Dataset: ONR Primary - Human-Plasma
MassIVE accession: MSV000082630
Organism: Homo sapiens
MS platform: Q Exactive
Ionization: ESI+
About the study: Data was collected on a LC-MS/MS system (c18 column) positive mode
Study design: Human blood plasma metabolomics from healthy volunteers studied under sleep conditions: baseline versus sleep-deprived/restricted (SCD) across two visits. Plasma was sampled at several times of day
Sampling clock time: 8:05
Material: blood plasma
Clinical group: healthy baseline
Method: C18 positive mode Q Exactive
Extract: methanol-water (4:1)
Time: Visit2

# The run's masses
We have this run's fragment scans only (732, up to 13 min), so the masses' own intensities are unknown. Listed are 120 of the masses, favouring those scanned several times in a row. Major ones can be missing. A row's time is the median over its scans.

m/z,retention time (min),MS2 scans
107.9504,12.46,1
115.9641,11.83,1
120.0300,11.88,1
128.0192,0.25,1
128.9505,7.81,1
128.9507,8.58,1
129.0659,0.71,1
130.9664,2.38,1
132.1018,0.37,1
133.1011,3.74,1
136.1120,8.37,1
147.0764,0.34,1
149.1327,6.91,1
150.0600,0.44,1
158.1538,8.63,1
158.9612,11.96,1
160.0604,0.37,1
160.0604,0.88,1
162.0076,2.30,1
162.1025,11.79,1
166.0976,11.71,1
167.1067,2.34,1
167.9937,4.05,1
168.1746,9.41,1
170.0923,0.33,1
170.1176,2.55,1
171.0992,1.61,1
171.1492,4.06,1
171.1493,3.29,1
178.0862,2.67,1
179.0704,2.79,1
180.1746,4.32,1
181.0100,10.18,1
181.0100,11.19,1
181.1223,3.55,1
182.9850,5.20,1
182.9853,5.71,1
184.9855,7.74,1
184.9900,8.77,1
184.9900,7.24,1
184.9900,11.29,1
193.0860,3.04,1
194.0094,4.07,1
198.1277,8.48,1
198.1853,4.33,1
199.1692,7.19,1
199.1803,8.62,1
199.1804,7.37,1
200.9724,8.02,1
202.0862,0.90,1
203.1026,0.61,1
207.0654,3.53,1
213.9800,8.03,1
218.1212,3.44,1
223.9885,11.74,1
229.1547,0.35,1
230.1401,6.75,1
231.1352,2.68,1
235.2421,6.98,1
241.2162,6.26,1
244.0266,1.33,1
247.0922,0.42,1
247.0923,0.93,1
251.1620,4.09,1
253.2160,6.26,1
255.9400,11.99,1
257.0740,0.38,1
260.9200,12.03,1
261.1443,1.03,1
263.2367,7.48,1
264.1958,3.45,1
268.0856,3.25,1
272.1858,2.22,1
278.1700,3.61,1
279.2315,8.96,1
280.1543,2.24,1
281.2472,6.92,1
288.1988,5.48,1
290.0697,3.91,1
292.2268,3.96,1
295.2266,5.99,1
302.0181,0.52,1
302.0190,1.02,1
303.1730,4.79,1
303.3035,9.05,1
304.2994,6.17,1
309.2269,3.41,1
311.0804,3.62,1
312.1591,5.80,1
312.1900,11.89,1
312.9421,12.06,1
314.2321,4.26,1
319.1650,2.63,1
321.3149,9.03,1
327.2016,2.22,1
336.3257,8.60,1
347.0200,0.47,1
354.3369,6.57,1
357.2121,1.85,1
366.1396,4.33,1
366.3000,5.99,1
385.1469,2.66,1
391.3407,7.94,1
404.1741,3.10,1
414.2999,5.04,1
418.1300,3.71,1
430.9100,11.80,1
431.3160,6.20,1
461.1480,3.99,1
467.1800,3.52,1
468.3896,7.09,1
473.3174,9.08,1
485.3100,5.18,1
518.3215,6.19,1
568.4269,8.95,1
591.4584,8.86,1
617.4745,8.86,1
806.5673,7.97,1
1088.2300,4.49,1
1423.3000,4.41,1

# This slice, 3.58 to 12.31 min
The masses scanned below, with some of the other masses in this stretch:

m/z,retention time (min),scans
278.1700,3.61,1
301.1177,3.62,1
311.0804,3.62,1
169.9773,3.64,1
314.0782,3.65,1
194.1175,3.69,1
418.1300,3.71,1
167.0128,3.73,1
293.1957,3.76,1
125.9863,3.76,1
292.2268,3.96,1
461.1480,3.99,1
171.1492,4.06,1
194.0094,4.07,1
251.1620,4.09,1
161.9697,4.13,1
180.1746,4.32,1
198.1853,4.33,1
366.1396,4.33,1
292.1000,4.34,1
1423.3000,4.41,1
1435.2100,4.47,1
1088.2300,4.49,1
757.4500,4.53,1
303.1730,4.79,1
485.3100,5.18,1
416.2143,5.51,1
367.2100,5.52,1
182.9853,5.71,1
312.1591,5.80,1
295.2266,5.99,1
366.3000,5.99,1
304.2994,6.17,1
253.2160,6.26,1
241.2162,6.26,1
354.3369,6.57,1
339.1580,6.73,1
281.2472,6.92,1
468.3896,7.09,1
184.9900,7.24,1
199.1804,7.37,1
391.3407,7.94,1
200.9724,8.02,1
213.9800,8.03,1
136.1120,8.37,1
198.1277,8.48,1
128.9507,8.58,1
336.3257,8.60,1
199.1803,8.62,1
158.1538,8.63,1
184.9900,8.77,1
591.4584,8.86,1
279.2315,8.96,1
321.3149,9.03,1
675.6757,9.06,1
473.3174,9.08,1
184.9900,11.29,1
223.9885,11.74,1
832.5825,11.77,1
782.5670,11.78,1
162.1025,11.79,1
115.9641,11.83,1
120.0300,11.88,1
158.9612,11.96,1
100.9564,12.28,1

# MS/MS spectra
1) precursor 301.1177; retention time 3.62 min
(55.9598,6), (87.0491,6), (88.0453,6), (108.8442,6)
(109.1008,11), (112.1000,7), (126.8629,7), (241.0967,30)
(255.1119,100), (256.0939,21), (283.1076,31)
C16H17N2O4+; most likely C16H16N2O4 as [M+H]+. No structure assigned.
Chance of each structure for C16H16N2O4 [M+H]+: C=CC1=C(C)C(=CC2=C(C)C(=CCC(=O)O)C(=O)N2)NC1=O (in silico) 0.05 | C=CC1=C(C)C(=O)NC1=CC1=C(C)C(=CCC(=O)O)C(=O)N1 (in silico) 0.05 | something else 0.90
Assigned peaks: 109.1008 C8H13+ | 241.0967 C14H13N2O2+ loss of C2H4O2 | 255.1119 C15H15N2O2+ loss of CH2O2 | 283.1076 C16H15N2O3+ loss of H2O

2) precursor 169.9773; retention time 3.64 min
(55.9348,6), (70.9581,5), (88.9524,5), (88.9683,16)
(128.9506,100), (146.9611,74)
Reads as inorganic or metal-containing ion.

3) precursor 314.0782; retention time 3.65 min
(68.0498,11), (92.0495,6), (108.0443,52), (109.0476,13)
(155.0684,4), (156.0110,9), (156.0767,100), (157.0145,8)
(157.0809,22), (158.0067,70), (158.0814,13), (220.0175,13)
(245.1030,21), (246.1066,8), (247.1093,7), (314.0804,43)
Small ions: 158.0814 C7H12NO3+, 156.0767 C6H10N3O2+, 108.0443 C6H6NO+, 92.0495 C6H6N+, 68.0498 C4H6N+. No formula scored well. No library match.

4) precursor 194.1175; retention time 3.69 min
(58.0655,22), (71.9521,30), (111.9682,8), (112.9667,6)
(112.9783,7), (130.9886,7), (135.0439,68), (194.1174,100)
C11H16NO2+; most likely C11H16NO2 as [M]+. No structure assigned.
Chance of each structure for C11H16NO2 [M]+: (4-carboxyphenyl)methyl-trimethylazanium, C[N+](C)(C)Cc1ccc(C(=O)O)cc1 0.48 | (3-carboxyphenyl)methyl-trimethylazanium, C[N+](C)(C)Cc1cccc(C(=O)O)c1 0.03 | something else 0.49
Assigned peaks: 58.0655 C3H8N+ | 135.0439 C8H7O2+ loss of C3H9N | 194.1174 C11H16NO2+ (precursor)

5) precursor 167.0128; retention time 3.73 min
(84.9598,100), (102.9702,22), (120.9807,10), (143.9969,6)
Reads as inorganic or metal-containing ion.

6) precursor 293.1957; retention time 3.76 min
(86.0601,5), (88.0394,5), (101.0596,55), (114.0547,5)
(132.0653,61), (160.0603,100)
Small ions: 101.0596 C5H9O2+, 88.0394 C3H6NO2+, 86.0601 C4H8NO+. No formula scored well. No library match.

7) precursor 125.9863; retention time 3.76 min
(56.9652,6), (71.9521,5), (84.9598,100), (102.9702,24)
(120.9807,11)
Likely calcium adduct ion: CaC3H4NO2+.

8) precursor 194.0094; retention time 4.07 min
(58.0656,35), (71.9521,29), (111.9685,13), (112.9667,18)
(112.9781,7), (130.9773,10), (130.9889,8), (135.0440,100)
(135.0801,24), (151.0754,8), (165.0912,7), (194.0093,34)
Ion formula C9H8NS2+; adduct and structure open. This ion alone may not settle the call.

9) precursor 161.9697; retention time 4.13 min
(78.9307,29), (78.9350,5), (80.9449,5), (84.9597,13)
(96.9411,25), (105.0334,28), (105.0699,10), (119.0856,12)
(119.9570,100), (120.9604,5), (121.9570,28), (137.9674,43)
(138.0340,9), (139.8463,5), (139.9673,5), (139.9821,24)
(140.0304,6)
Reads as inorganic or metal-containing ion.

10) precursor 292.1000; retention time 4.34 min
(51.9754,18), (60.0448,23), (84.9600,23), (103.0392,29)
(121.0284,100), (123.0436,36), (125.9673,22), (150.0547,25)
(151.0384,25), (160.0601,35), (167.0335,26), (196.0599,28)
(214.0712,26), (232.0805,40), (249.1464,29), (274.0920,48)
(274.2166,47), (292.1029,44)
Small ions: 123.0436 C7H7O2+, 103.0392 C4H7O3+, 60.0448 C2H6NO+. No formula scored well. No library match.

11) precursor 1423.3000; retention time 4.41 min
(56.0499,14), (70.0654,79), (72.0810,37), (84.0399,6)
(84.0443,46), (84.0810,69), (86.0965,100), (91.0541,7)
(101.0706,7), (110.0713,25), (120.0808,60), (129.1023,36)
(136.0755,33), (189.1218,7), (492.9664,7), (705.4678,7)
Small ions: 136.0755 C8H10NO+, 129.1023 C6H13N2O+, 120.0808 C8H10N+, 110.0713 C5H8N3+, 101.0706 C4H9N2O+, 91.0541 C7H7+, 86.0965 C5H12N+, 84.0810 C5H10N+, 84.0443 C4H6NO+, 72.0810 C4H10N+, 70.0654 C4H8N+, 56.0499 C3H6N+. No formula scored well. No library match.

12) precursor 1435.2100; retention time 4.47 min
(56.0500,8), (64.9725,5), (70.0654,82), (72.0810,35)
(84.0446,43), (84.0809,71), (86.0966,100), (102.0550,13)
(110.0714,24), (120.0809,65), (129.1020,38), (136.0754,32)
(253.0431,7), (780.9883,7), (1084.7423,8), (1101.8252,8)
Small ions: 136.0754 C8H10NO+, 129.1020 C6H13N2O+, 120.0809 C8H10N+, 110.0714 C5H8N3+, 102.0550 C4H8NO2+, 86.0966 C5H12N+, 84.0809 C5H10N+, 84.0446 C4H6NO+, 72.0810 C4H10N+, 70.0654 C4H8N+, 56.0500 C3H6N+. No formula scored well. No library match.

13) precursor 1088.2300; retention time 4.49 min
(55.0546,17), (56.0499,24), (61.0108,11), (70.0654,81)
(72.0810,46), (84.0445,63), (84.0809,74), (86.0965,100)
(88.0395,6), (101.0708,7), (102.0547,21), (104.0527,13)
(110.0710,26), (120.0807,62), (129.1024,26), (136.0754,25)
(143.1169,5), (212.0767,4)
Small ions: 136.0754 C8H10NO+, 129.1024 C6H13N2O+, 120.0807 C8H10N+, 110.0710 C5H8N3+, 102.0547 C4H8NO2+, 101.0708 C4H9N2O+, 88.0395 C3H6NO2+, 86.0965 C5H12N+, 84.0809 C5H10N+, 84.0445 C4H6NO+, 72.0810 C4H10N+, 70.0654 C4H8N+, 56.0499 C3H6N+, 55.0546 C4H7+. No formula scored well. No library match.

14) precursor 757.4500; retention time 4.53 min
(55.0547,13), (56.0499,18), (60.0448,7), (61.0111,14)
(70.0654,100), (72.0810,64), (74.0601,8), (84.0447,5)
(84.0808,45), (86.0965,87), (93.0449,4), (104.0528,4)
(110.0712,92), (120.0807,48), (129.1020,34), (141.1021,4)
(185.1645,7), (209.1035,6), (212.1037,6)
Small ions: 129.1020 C6H13N2O+, 120.0807 C8H10N+, 110.0712 C5H8N3+, 86.0965 C5H12N+, 84.0808 C5H10N+, 84.0447 C4H6NO+, 74.0601 C3H8NO+, 72.0810 C4H10N+, 70.0654 C4H8N+, 60.0448 C2H6NO+, 56.0499 C3H6N+, 55.0547 C4H7+. No formula scored well. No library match.

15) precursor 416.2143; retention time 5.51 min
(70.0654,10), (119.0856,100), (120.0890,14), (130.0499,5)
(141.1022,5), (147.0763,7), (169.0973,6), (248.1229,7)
Small ions: 169.0973 C8H13N2O2+, 147.0763 C5H11N2O3+, 141.1022 C7H13N2O+, 119.0856 C9H11+, 70.0654 C4H8N+. Formula candidates: C17H30N5O7+ 0.28. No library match.

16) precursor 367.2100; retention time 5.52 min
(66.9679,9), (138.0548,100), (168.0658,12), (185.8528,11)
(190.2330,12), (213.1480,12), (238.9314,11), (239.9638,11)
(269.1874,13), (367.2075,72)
Small ions: 138.0548 C7H8NO2+. No formula scored well. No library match.

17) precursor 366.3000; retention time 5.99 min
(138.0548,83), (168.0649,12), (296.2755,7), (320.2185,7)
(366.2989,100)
Ion formula probably C22H40NO3+.
Assigned peaks: 138.0548 C7H8NO2+ | 168.0649 C8H10NO3+ | 366.2989 C22H40NO3+ (precursor)

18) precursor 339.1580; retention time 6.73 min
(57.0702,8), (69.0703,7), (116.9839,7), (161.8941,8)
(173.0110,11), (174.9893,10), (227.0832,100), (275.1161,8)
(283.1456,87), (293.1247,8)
Small ions: 69.0703 C5H9+, 57.0702 C4H9+. Formula candidates: C16H24ClN4O2+ 0.13; C15H24N4O3P+ 0.09. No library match.

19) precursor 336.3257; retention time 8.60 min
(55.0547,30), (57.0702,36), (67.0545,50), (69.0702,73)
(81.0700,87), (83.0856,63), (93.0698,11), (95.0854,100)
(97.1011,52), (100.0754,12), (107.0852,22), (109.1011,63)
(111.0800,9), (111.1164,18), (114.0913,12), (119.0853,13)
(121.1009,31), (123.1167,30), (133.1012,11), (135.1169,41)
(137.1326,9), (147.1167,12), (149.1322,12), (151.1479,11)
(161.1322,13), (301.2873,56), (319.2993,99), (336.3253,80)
A weak lead: FA 22:2 amide, C22H41NO, [M+H]+.
Assigned peaks: 55.0547 C4H7+ | 57.0702 C4H9+ | 67.0545 C5H7+ | 69.0702 C5H9+ | 81.0700 C6H9+ | 83.0856 C6H11+ | 93.0698 C7H9+ | 95.0854 C7H11+ | 97.1011 C7H13+ | 100.0754 C5H10NO+ | 107.0852 C8H11+ | 109.1011 C8H13+ | 111.0800 C7H11O+ | 111.1164 C8H15+ | 114.0913 C6H12NO+ | 119.0853 C9H11+ | 121.1009 C9H13+ | 123.1167 C9H15+ | 133.1012 C10H13+ | 135.1169 C10H15+ | 137.1326 C10H17+ | 147.1167 C11H15+ | 149.1322 C11H17+ | 151.1479 C11H19+ | 161.1322 C12H17+ | 319.2993 C22H39O+ loss of NH3 | 336.3253 C22H42NO+ (precursor)

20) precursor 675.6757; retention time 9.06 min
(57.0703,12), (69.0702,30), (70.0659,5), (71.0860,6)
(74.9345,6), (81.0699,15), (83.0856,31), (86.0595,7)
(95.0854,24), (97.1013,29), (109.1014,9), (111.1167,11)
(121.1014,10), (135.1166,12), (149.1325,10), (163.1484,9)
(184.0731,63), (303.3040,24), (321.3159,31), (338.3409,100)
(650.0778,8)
The ion at 338.3409 would be the monomer if this is a proton-bound dimer. Small ions: 163.1484 C12H19+, 149.1325 C11H17+, 135.1166 C10H15+, 121.1014 C9H13+, 111.1167 C8H15+, 109.1014 C8H13+, 97.1013 C7H13+, 95.0854 C7H11+, 86.0595 C4H8NO+, 83.0856 C6H11+, 81.0699 C6H9+, 71.0860 C5H11+, 69.0702 C5H9+, 57.0703 C4H9+. No formula scored well. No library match.

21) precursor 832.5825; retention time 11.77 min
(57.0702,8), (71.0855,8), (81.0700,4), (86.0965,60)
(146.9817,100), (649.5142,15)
C46H84NNaO8P+; most likely C46H84NO8P as [M+Na]+. No structure assigned. Class: Glycerophospholipids.
Assigned peaks: 57.0702 C4H9+ | 71.0855 C5H11+ | 81.0700 C6H9+ | 86.0965 C5H12N+ | 146.9817 C2H5NaO4P+

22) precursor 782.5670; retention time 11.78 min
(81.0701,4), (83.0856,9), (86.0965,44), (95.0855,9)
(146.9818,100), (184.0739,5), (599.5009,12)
Likely the lipid PC 34:1 (C42H82NO8P, [M+Na]+).
Assigned peaks: 81.0701 C6H9+ | 83.0856 C6H11+ | 86.0965 C5H12N+ | 95.0855 C7H11+ | 146.9818 C2H5NaO4P+ | 599.5009 C37H68NaO4+

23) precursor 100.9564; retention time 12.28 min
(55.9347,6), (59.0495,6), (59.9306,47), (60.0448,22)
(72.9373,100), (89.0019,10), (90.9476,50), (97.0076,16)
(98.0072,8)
Reads as inorganic or metal-containing ion.

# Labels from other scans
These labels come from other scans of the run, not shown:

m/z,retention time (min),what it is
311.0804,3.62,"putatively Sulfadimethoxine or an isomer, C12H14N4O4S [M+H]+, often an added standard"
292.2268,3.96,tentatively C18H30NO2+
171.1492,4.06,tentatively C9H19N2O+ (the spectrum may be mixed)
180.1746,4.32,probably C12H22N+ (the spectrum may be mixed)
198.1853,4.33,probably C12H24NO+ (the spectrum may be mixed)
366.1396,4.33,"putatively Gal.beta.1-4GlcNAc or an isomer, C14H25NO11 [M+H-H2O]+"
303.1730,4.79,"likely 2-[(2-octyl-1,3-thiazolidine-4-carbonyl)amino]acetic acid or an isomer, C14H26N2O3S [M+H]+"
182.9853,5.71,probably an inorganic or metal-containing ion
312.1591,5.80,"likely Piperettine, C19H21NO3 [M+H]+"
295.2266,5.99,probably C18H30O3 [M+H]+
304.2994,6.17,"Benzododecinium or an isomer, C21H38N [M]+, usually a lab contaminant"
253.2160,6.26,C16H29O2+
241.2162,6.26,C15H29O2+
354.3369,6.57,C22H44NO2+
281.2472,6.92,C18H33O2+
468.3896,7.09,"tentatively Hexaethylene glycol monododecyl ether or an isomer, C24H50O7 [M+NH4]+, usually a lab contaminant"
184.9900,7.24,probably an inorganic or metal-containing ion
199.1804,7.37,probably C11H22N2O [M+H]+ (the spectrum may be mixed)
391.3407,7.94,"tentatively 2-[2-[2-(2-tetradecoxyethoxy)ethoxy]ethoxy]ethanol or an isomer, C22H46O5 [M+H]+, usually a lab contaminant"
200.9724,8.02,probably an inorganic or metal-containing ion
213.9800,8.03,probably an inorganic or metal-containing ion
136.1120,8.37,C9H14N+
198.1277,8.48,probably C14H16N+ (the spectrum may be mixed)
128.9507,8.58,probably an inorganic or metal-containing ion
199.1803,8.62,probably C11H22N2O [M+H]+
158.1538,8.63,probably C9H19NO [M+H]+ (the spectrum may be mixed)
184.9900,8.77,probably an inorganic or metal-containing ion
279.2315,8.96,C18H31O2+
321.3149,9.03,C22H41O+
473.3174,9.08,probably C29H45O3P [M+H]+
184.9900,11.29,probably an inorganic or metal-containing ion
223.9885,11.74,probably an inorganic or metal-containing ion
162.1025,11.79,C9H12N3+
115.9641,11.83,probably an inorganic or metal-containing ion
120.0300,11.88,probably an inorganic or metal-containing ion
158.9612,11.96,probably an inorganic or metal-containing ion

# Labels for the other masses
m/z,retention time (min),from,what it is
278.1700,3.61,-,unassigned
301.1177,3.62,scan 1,probably C16H16N2O4 [M+H]+
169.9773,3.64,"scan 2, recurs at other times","probably an inorganic or metal-containing ion (perhaps background, or a peak's tail)"
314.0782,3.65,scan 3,unassigned
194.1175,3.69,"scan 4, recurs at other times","probably C11H16NO2 [M]+ (perhaps background, or a peak's tail)"
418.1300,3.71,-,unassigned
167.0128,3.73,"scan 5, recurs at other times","probably an inorganic or metal-containing ion (perhaps background, or a peak's tail)"
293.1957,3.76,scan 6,unassigned
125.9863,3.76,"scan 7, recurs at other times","probably a calcium adduct ion (perhaps background, or a peak's tail)"
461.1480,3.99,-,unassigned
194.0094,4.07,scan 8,probably C9H8NS2+
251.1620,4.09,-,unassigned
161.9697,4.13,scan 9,probably an inorganic or metal-containing ion
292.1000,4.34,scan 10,unassigned
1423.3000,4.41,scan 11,unassigned
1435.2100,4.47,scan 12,unassigned
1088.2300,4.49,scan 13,unassigned
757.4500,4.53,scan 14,unassigned
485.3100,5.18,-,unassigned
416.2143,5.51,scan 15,unassigned
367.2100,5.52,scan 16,unassigned
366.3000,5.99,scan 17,tentatively C22H40NO3+
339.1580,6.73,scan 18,unassigned
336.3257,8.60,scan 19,"tentatively FA 22:2 amide, C22H41NO [M+H]+, usually a lab contaminant"
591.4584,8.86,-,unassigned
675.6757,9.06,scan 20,unassigned
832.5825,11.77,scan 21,probably C46H84NO8P [M+Na]+
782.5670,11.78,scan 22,"likely PC 34:1, C42H82NO8P [M+Na]+"
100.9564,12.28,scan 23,probably an inorganic or metal-containing ion